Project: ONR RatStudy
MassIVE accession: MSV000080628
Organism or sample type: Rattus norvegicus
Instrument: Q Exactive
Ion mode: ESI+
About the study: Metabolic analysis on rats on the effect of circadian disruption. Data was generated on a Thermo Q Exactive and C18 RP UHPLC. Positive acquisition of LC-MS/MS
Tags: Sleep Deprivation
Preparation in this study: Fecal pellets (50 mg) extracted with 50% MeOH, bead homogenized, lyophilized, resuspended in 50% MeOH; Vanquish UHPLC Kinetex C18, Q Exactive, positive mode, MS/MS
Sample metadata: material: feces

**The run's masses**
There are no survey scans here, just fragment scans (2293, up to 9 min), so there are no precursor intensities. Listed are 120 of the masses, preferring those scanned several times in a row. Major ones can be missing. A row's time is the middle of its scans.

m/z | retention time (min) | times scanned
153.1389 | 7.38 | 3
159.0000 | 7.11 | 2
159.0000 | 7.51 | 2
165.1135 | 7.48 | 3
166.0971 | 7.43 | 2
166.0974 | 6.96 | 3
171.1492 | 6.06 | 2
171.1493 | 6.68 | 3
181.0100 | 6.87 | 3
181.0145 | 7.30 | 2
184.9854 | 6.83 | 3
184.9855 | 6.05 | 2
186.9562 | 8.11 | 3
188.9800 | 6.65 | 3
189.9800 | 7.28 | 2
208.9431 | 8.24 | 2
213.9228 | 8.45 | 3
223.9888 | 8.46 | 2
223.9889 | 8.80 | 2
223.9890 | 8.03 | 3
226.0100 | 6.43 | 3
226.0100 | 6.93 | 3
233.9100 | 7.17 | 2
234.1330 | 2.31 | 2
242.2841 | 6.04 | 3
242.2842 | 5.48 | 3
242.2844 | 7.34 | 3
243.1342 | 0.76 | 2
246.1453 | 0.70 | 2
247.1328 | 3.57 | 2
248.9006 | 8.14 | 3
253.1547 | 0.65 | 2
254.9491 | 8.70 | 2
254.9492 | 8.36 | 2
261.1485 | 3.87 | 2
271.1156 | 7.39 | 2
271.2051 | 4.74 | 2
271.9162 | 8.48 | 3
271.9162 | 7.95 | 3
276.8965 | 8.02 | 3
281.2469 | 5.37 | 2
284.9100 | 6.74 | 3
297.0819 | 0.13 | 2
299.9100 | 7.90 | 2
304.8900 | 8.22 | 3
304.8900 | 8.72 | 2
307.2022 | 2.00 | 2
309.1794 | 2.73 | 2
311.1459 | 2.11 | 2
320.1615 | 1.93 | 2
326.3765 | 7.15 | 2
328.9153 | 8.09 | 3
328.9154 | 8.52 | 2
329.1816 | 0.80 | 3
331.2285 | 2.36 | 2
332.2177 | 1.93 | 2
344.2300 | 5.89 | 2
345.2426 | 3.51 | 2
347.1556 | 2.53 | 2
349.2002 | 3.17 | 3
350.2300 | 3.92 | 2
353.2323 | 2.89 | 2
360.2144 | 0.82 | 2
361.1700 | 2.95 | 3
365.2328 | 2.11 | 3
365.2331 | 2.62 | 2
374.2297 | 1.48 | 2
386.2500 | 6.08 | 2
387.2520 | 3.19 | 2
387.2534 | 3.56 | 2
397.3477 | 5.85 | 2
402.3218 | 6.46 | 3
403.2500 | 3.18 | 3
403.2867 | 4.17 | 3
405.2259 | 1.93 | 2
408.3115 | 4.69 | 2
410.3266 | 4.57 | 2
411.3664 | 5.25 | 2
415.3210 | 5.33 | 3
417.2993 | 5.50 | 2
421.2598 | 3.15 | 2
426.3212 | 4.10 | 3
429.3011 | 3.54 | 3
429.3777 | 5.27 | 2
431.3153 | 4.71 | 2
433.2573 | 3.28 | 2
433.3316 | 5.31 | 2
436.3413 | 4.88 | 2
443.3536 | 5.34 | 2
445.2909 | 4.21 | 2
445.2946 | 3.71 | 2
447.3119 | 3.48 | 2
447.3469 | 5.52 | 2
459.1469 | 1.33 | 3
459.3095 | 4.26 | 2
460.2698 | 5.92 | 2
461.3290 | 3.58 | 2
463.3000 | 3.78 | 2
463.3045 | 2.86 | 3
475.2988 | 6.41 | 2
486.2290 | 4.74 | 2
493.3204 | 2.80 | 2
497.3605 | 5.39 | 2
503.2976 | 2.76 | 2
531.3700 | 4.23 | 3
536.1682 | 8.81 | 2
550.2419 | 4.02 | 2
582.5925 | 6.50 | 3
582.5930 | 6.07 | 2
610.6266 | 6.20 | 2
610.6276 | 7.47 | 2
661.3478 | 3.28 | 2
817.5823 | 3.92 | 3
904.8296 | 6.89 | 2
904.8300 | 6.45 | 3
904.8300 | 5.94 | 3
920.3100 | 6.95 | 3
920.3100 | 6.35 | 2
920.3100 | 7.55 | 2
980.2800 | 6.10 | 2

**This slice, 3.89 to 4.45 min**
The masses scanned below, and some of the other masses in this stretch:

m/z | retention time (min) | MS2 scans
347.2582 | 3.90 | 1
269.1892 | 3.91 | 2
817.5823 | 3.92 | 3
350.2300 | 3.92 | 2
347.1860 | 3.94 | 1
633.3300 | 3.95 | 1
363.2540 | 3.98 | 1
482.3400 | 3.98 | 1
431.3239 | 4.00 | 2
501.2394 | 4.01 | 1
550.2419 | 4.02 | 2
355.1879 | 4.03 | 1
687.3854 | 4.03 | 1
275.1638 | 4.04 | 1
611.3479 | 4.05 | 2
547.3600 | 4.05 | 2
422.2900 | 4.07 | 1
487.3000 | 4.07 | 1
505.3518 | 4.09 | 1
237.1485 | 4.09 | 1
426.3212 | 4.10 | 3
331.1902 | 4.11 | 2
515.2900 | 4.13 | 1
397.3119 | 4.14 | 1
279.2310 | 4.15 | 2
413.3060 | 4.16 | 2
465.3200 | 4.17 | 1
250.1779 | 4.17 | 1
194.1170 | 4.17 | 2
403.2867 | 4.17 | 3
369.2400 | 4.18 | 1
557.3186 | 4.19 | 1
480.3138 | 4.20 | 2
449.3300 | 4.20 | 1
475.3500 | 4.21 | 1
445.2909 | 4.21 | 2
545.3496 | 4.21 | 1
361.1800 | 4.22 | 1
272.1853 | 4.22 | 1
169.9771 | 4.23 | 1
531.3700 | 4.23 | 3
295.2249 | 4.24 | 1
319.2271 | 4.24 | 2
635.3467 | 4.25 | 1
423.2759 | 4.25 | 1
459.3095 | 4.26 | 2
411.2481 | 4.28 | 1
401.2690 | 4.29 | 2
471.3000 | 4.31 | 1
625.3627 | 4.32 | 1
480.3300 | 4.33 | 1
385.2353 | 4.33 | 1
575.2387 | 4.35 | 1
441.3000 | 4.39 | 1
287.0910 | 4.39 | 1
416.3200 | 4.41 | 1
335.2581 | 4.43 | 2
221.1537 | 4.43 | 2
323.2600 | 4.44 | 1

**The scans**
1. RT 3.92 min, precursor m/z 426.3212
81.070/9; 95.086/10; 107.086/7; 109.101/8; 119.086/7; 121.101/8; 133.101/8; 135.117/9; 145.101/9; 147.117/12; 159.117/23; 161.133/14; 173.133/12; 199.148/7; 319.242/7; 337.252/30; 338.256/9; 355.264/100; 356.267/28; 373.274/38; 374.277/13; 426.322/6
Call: Formula C24H40O5, ion [M+NH4]+. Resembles cholic acid (CC(CCC(=O)O)C1CCC2C3C(O)CC4CC(O)CCC4(C)C3CC(O)C12C) but not peak for peak; possibly an isomer. Compound class: Lipids and lipid-like molecules / Steroids and steroid derivatives.
Peak formulas, by exact mass:
  m/z 81.070 C6H9+
  m/z 95.086 C7H11+
  m/z 107.086 C8H11+
  m/z 109.101 C8H13+
  m/z 119.086 C9H11+
  m/z 133.101 C10H13+
  m/z 135.117 C10H15+
  m/z 145.101 C11H13+
  m/z 147.117 C11H15+
  m/z 159.117 C12H15+
  m/z 161.133 C12H17+
  m/z 173.133 C13H17+
  m/z 199.148 C15H19+
  m/z 337.252 C24H33O+
  m/z 355.264 C24H35O2+
  m/z 373.274 C24H37O3+ (2 H2O + NH3 lost)
  m/z 426.322 C24H44NO5+ (precursor)

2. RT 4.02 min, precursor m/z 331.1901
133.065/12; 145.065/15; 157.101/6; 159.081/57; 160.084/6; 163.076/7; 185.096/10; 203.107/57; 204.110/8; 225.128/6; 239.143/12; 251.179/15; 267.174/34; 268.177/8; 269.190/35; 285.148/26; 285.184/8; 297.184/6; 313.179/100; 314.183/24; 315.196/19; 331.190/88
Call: Composition C20H27O4+; not identified further. Estimated probability 1.00. Likely class: Prenol lipids.
Peak formulas, by exact mass:
  m/z 133.065 C9H9O+
  m/z 145.065 C10H9O+
  m/z 157.101 C12H13+
  m/z 159.081 C11H11O+
  m/z 163.076 C10H11O2+
  m/z 185.096 C13H13O+
  m/z 203.107 C13H15O2+
  m/z 225.128 C16H17O+
  m/z 239.143 C17H19O+ (C3H8O3 lost)
  m/z 251.179 C19H23+ (CH4O4 lost)
  m/z 267.174 C19H23O+ (CH2O2 + H2O lost)
  m/z 269.190 C19H25O+ (CH2O3 lost)
  m/z 285.148 C18H21O3+ (C2H6O lost)
  m/z 285.184 C19H25O2+ (CH2O2 lost)
  m/z 313.179 C20H25O3+ (H2O lost)
  m/z 331.190 C20H27O4+ (precursor)

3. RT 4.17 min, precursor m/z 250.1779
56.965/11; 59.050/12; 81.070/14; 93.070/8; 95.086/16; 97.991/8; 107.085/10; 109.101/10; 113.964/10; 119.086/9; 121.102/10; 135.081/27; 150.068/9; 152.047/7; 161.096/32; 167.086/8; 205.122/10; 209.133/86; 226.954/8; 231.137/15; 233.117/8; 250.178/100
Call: Composition C13H25NNaO2+; not identified further. Another ion of the same compound would help confirm this.

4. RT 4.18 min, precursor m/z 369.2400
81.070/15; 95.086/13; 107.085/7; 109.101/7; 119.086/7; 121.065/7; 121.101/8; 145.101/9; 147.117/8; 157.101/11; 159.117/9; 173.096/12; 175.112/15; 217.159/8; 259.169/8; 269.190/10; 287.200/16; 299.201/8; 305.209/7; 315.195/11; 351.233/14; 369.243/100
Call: Tentative composition C24H33O3+. A better scan would help confirm this. Estimated probability 0.71.
Peak formulas, by exact mass:
  m/z 81.070 C6H9+
  m/z 95.086 C7H11+
  m/z 107.085 C8H11+
  m/z 109.101 C8H13+
  m/z 119.086 C9H11+
  m/z 121.065 C8H9O+
  m/z 145.101 C11H13+
  m/z 147.117 C11H15+
  m/z 157.101 C12H13+
  m/z 159.117 C12H15+
  m/z 173.096 C12H13O+
  m/z 175.112 C12H15O+
  m/z 217.159 C15H21O+
  m/z 259.169 C17H23O2+
  m/z 269.190 C19H25O+
  m/z 287.200 C19H27O2+ (C5H6O lost)
  m/z 299.201 C20H27O2+ (C4H6O lost)
  m/z 305.209 C19H29O3+ (C5H4 lost)
  m/z 315.195 C20H27O3+ (C4H6 lost)
  m/z 351.233 C24H31O2+ (H2O lost)
  m/z 369.243 C24H33O3+ (precursor)

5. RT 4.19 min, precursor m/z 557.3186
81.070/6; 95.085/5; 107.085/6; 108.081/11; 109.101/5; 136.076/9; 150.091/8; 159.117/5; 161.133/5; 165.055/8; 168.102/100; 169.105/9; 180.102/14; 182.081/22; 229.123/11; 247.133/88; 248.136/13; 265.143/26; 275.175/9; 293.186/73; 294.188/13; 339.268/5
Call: Fragments with one fitting formula: 159.117 C12H15+, 109.101 C8H13+, 108.081 C7H10N+, 107.085 C8H11+, 81.070 C6H9+.

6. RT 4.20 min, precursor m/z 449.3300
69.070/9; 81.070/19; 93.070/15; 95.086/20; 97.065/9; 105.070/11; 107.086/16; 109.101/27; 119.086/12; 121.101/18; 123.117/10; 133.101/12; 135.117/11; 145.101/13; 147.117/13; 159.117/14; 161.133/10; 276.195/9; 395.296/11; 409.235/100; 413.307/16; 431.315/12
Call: Mass differences fit 2 H2O to 413.307. Fragments with one fitting formula: 161.133 C12H17+, 159.117 C12H15+, 147.117 C11H15+, 145.101 C11H13+, 135.117 C10H15+, 133.101 C10H13+, 123.117 C9H15+, 119.086 C9H11+, 109.101 C8H13+, 107.086 C8H11+, 105.070 C8H9+, 95.086 C7H11+, 93.070 C7H9+, 81.070 C6H9+, 69.070 C5H9+.

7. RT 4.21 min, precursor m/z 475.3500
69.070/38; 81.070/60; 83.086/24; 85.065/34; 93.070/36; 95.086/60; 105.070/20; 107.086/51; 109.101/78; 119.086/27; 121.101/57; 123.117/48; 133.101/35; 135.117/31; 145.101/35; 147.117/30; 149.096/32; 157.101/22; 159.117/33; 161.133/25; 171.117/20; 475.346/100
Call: Fragments with one fitting formula: 171.117 C13H15+, 161.133 C12H17+, 159.117 C12H15+, 157.101 C12H13+, 147.117 C11H15+, 145.101 C11H13+, 135.117 C10H15+, 133.101 C10H13+, 123.117 C9H15+, 119.086 C9H11+, 109.101 C8H13+, 107.086 C8H11+, 105.070 C8H9+, 95.086 C7H11+, 93.070 C7H9+, 83.086 C6H11+, 81.070 C6H9+, 69.070 C5H9+. Formula candidates: C28H47N2O4+, score 0.26; C23H47N4O6+, score 0.25.

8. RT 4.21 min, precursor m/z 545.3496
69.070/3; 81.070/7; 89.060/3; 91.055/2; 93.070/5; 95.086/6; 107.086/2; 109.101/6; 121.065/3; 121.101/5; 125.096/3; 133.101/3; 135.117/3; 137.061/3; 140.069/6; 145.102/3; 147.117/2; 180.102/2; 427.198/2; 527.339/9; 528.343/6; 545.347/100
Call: Mass differences fit H2O to 527.339. Fragments with one fitting formula: 147.117 C11H15+, 145.102 C11H13+, 135.117 C10H15+, 133.101 C10H13+, 109.101 C8H13+, 107.086 C8H11+, 95.086 C7H11+, 93.070 C7H9+, 91.055 C7H7+, 89.060 C4H9O2+, 81.070 C6H9+, 69.070 C5H9+. Often a marker: 91.055 (benzyl or tropylium), 89.060 (polyethylene glycol unit); isomers are possible.

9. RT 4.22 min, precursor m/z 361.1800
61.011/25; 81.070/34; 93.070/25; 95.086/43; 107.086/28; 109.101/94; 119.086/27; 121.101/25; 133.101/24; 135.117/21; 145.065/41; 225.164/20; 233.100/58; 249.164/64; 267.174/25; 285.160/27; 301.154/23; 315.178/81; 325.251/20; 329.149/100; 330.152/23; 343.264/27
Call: Tentative composition C21H29O3S+. Estimated probability 0.70.
Peak formulas, by exact mass:
  m/z 61.011 C2H5S+
  m/z 81.070 C6H9+
  m/z 93.070 C7H9+
  m/z 95.086 C7H11+
  m/z 107.086 C8H11+
  m/z 109.101 C8H13+
  m/z 119.086 C9H11+
  m/z 133.101 C10H13+
  m/z 135.117 C10H15+
  m/z 145.065 C10H9O+
  m/z 225.164 C17H21+
  m/z 233.100 C14H17OS+
  m/z 249.164 C19H21+
  m/z 267.174 C19H23O+ (C2H6O2S lost)
  m/z 315.178 C20H27OS+ (CH2O2 lost)

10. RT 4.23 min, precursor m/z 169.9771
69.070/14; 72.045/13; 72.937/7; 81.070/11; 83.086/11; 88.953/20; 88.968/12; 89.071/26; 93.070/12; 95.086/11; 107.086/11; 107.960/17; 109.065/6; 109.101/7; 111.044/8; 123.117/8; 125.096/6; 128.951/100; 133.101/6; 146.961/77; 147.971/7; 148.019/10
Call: Likely metal adduct ion. Estimated probability 0.53.

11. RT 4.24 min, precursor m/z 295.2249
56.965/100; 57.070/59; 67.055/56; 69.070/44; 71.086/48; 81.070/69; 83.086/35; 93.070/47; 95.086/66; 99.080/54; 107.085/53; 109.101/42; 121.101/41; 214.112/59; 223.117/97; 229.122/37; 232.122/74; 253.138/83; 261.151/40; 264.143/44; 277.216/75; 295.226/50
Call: C18H31O3+; most likely C18H30O3 as [M+H]+. No structure assigned. Estimated probability 0.75.
Peak formulas, by exact mass:
  m/z 57.070 C4H9+
  m/z 67.055 C5H7+
  m/z 69.070 C5H9+
  m/z 71.086 C5H11+
  m/z 81.070 C6H9+
  m/z 83.086 C6H11+
  m/z 93.070 C7H9+
  m/z 95.086 C7H11+
  m/z 99.080 C6H11O+
  m/z 107.085 C8H11+
  m/z 109.101 C8H13+
  m/z 277.216 C18H29O2+ (H2O lost)
  m/z 295.226 C18H31O3+ (precursor)

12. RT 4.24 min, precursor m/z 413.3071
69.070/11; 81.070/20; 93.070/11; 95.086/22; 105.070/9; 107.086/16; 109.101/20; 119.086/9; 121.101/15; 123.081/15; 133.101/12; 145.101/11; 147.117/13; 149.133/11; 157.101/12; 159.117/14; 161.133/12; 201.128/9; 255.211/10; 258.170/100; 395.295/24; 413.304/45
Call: Composition C27H41O3+; not identified further. A better scan would help confirm this. Estimated probability 0.91.
Peak formulas, by exact mass:
  m/z 69.070 C5H9+
  m/z 81.070 C6H9+
  m/z 93.070 C7H9+
  m/z 95.086 C7H11+
  m/z 105.070 C8H9+
  m/z 107.086 C8H11+
  m/z 109.101 C8H13+
  m/z 119.086 C9H11+
  m/z 123.081 C8H11O+
  m/z 133.101 C10H13+
  m/z 145.101 C11H13+
  m/z 147.117 C11H15+
  m/z 149.133 C11H17+
  m/z 157.101 C12H13+
  m/z 159.117 C12H15+
  m/z 161.133 C12H17+
  m/z 201.128 C14H17O+
  m/z 255.211 C19H27+
  m/z 395.295 C27H39O2+ (H2O lost)
  m/z 413.304 C27H41O3+ (precursor)

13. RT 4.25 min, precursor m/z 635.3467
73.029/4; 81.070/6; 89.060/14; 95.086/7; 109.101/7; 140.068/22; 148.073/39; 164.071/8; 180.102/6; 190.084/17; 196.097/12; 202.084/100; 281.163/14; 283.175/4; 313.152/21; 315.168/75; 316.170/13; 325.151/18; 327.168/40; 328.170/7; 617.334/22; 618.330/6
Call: Mass differences fit H2O to 617.334. Fragments with one fitting formula: 109.101 C8H13+, 95.086 C7H11+, 89.060 C4H9O2+, 81.070 C6H9+.

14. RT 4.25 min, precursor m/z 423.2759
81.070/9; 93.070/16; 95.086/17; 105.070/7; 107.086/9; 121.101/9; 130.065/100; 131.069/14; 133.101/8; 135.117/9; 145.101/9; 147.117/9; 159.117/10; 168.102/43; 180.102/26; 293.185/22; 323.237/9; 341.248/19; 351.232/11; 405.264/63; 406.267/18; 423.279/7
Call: Tentative composition C24H39O6+. A better scan would help confirm this. Much of the strong signal is not assigned to this ion.

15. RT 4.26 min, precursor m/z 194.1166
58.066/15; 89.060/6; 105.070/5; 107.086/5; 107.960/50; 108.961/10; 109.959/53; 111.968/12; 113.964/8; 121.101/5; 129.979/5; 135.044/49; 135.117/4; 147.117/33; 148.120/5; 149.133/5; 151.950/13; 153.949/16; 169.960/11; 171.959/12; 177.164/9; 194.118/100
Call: C11H16NO2+; most likely C11H15NO2 as [M+H]+. No structure assigned.

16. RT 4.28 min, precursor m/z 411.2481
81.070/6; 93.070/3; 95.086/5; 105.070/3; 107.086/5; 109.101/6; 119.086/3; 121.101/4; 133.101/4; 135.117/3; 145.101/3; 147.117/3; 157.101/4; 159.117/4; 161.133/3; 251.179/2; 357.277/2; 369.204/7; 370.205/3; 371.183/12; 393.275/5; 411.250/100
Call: C24H36NaO4+; most likely C24H36O4 as [M+Na]+. No structure assigned. Estimated probability 0.76.
Peak formulas, by exact mass:
  m/z 81.070 C6H9+
  m/z 93.070 C7H9+
  m/z 95.086 C7H11+
  m/z 105.070 C8H9+
  m/z 107.086 C8H11+
  m/z 109.101 C8H13+
  m/z 119.086 C9H11+
  m/z 133.101 C10H13+
  m/z 135.117 C10H15+
  m/z 145.101 C11H13+
  m/z 147.117 C11H15+
  m/z 157.101 C12H13+
  m/z 159.117 C12H15+
  m/z 161.133 C12H17+
  m/z 369.204 C21H30NaO4+ (C3H6 lost)
  m/z 411.250 C24H36NaO4+ (precursor)

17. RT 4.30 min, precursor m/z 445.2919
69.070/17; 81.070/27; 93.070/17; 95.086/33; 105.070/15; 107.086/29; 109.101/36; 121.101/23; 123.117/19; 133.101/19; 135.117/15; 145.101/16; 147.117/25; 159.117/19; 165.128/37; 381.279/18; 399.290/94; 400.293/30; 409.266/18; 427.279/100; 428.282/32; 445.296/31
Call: Composition C27H41O5+; not identified further. A better scan would help confirm this. Estimated probability 0.91.
Peak formulas, by exact mass:
  m/z 69.070 C5H9+
  m/z 81.070 C6H9+
  m/z 93.070 C7H9+
  m/z 95.086 C7H11+
  m/z 105.070 C8H9+
  m/z 107.086 C8H11+
  m/z 109.101 C8H13+
  m/z 123.117 C9H15+
  m/z 133.101 C10H13+
  m/z 135.117 C10H15+
  m/z 145.101 C11H13+
  m/z 147.117 C11H15+
  m/z 159.117 C12H15+
  m/z 165.128 C11H17O+
  m/z 381.279 C26H37O2+ (CH2O2 + H2O lost)
  m/z 399.290 C26H39O3+ (CH2O2 lost)
  m/z 445.296 C27H41O5+ (precursor)

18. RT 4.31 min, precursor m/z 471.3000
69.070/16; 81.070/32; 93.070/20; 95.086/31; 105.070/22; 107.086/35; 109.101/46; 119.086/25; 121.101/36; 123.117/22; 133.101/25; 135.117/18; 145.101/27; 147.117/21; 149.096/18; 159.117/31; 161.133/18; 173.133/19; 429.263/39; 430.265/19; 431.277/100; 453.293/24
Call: Fragments with one fitting formula: 173.133 C13H17+, 161.133 C12H17+, 159.117 C12H15+, 147.117 C11H15+, 145.101 C11H13+, 135.117 C10H15+, 133.101 C10H13+, 123.117 C9H15+, 119.086 C9H11+, 109.101 C8H13+, 107.086 C8H11+, 105.070 C8H9+, 95.086 C7H11+, 93.070 C7H9+, 81.070 C6H9+, 69.070 C5H9+.

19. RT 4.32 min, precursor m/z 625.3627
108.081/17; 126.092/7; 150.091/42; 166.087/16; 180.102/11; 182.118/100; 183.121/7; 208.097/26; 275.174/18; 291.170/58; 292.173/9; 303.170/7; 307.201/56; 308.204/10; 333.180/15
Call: Tentative composition C34H49N4O7+. Estimated probability 0.69.
Peak formulas, by exact mass:
  m/z 108.081 C7H10N+
  m/z 126.092 C7H12NO+
  m/z 150.091 C9H12NO+
  m/z 166.087 C9H12NO2+
  m/z 180.102 C10H14NO2+
  m/z 182.118 C10H16NO2+
  m/z 208.097 C11H14NO3+
  m/z 275.174 C16H23N2O2+
  m/z 291.170 C16H23N2O3+
  m/z 303.170 C17H23N2O3+
  m/z 307.201 C17H27N2O3+
  m/z 333.180 C18H25N2O4+

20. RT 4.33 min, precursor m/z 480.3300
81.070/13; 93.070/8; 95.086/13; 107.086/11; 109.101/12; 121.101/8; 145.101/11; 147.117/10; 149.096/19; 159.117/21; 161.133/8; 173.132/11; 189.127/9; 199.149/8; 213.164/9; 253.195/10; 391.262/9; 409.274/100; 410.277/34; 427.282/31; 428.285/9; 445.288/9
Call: C27H46NO6+; most likely C27H42O6 as [M+NH4]+. No structure assigned. A better scan would help confirm this. Estimated probability 0.83.
Peak formulas, by exact mass:
  m/z 81.070 C6H9+
  m/z 93.070 C7H9+
  m/z 95.086 C7H11+
  m/z 107.086 C8H11+
  m/z 109.101 C8H13+
  m/z 145.101 C11H13+
  m/z 147.117 C11H15+
  m/z 149.096 C10H13O+
  m/z 159.117 C12H15+
  m/z 161.133 C12H17+
  m/z 173.132 C13H17+
  m/z 189.127 C13H17O+
  m/z 199.149 C15H19+
  m/z 213.164 C16H21+
  m/z 253.195 C19H25+
  m/z 391.262 C27H35O2+
  m/z 409.274 C27H37O3+
  m/z 427.282 C27H39O4+ (2 H2O + NH3 lost)

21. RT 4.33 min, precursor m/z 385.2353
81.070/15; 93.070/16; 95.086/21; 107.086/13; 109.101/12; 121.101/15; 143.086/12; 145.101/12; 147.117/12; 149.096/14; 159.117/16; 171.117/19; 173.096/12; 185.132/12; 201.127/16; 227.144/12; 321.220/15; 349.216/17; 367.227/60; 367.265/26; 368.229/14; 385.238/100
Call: Tentative composition C22H34NaO4+. Another ion of the same compound would help confirm this. Estimated probability 0.86.
Peak formulas, by exact mass:
  m/z 81.070 C6H9+
  m/z 93.070 C7H9+
  m/z 95.086 C7H11+
  m/z 107.086 C8H11+
  m/z 109.101 C8H13+
  m/z 143.086 C11H11+
  m/z 145.101 C11H13+
  m/z 147.117 C11H15+
  m/z 149.096 C10H13O+
  m/z 159.117 C12H15+
  m/z 171.117 C13H15+
  m/z 173.096 C12H13O+
  m/z 185.132 C14H17+
  m/z 201.127 C14H17O+
  m/z 227.144 C16H19O+
  m/z 321.220 C21H30NaO+ (CH2O2 + H2O lost)
  m/z 367.227 C22H32NaO3+ (H2O lost)
  m/z 385.238 C22H34NaO4+ (precursor)

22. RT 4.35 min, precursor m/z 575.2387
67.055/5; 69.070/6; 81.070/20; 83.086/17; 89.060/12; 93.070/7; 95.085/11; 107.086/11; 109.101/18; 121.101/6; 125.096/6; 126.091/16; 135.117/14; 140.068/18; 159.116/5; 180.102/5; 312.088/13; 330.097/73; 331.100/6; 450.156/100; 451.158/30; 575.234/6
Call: Fragments with one fitting formula: 135.117 C10H15+, 109.101 C8H13+, 107.086 C8H11+, 95.085 C7H11+, 93.070 C7H9+, 89.060 C4H9O2+, 83.086 C6H11+, 81.070 C6H9+, 69.070 C5H9+, 67.055 C5H7+.

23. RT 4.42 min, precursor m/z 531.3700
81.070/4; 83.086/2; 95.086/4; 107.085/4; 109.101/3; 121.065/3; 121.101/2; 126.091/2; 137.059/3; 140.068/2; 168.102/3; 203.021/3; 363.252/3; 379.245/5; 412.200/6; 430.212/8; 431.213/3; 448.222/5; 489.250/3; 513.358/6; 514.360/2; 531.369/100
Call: Mass differences fit H2O to 513.358. Fragments with one fitting formula: 109.101 C8H13+, 107.085 C8H11+, 95.086 C7H11+, 83.086 C6H11+, 81.070 C6H9+.

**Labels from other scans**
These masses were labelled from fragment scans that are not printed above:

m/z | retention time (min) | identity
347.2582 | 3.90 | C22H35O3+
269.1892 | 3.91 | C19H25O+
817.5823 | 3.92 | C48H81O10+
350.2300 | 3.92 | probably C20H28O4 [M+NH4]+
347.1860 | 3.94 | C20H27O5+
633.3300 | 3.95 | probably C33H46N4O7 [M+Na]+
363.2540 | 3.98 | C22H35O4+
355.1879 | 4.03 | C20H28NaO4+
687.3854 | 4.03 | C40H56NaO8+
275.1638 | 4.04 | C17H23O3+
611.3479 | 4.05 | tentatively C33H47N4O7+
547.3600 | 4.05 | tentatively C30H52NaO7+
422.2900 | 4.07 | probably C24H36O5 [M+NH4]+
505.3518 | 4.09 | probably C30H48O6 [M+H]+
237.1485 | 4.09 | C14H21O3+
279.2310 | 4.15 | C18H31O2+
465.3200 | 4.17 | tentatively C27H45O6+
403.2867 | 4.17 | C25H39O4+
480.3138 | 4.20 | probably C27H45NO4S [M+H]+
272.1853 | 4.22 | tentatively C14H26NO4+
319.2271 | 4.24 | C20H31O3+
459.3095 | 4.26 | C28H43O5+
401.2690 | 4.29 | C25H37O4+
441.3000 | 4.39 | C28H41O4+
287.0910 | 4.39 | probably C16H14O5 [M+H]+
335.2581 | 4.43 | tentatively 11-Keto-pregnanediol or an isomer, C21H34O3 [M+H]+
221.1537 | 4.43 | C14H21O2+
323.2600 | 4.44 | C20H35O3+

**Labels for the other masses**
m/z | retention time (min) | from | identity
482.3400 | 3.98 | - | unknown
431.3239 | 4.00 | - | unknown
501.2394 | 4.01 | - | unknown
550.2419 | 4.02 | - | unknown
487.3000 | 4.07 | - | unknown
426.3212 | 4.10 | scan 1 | tentatively cholic acid or an isomer, C24H40O5 [M+NH4]+
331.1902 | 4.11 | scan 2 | C20H27O4+
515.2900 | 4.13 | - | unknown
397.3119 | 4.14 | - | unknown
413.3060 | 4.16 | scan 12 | probably C27H41O3+
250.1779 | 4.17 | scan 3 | probably C13H25NNaO2+
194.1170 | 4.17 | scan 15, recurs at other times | probably C11H15NO2 [M+H]+ (perhaps background, or a peak's tail)
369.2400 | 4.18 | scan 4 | tentatively C24H33O3+
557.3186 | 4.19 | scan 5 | unknown
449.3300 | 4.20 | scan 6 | unknown
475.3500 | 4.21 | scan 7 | unknown
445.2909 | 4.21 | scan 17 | probably C27H41O5+
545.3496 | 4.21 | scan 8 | unknown
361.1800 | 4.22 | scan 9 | tentatively C21H29O3S+
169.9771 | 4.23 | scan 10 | probably a metal adduct ion
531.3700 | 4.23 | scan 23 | unknown
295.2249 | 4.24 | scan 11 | probably C18H30O3 [M+H]+
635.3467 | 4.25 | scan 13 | unknown
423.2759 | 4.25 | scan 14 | tentatively C24H39O6+ (the spectrum may be mixed)
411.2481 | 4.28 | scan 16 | probably C24H36O4 [M+Na]+
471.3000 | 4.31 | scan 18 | unknown
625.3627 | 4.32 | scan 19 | tentatively C34H49N4O7+
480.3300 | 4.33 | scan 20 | probably C27H42O6 [M+NH4]+
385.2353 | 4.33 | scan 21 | tentatively C22H34NaO4+
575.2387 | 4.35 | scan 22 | unknown
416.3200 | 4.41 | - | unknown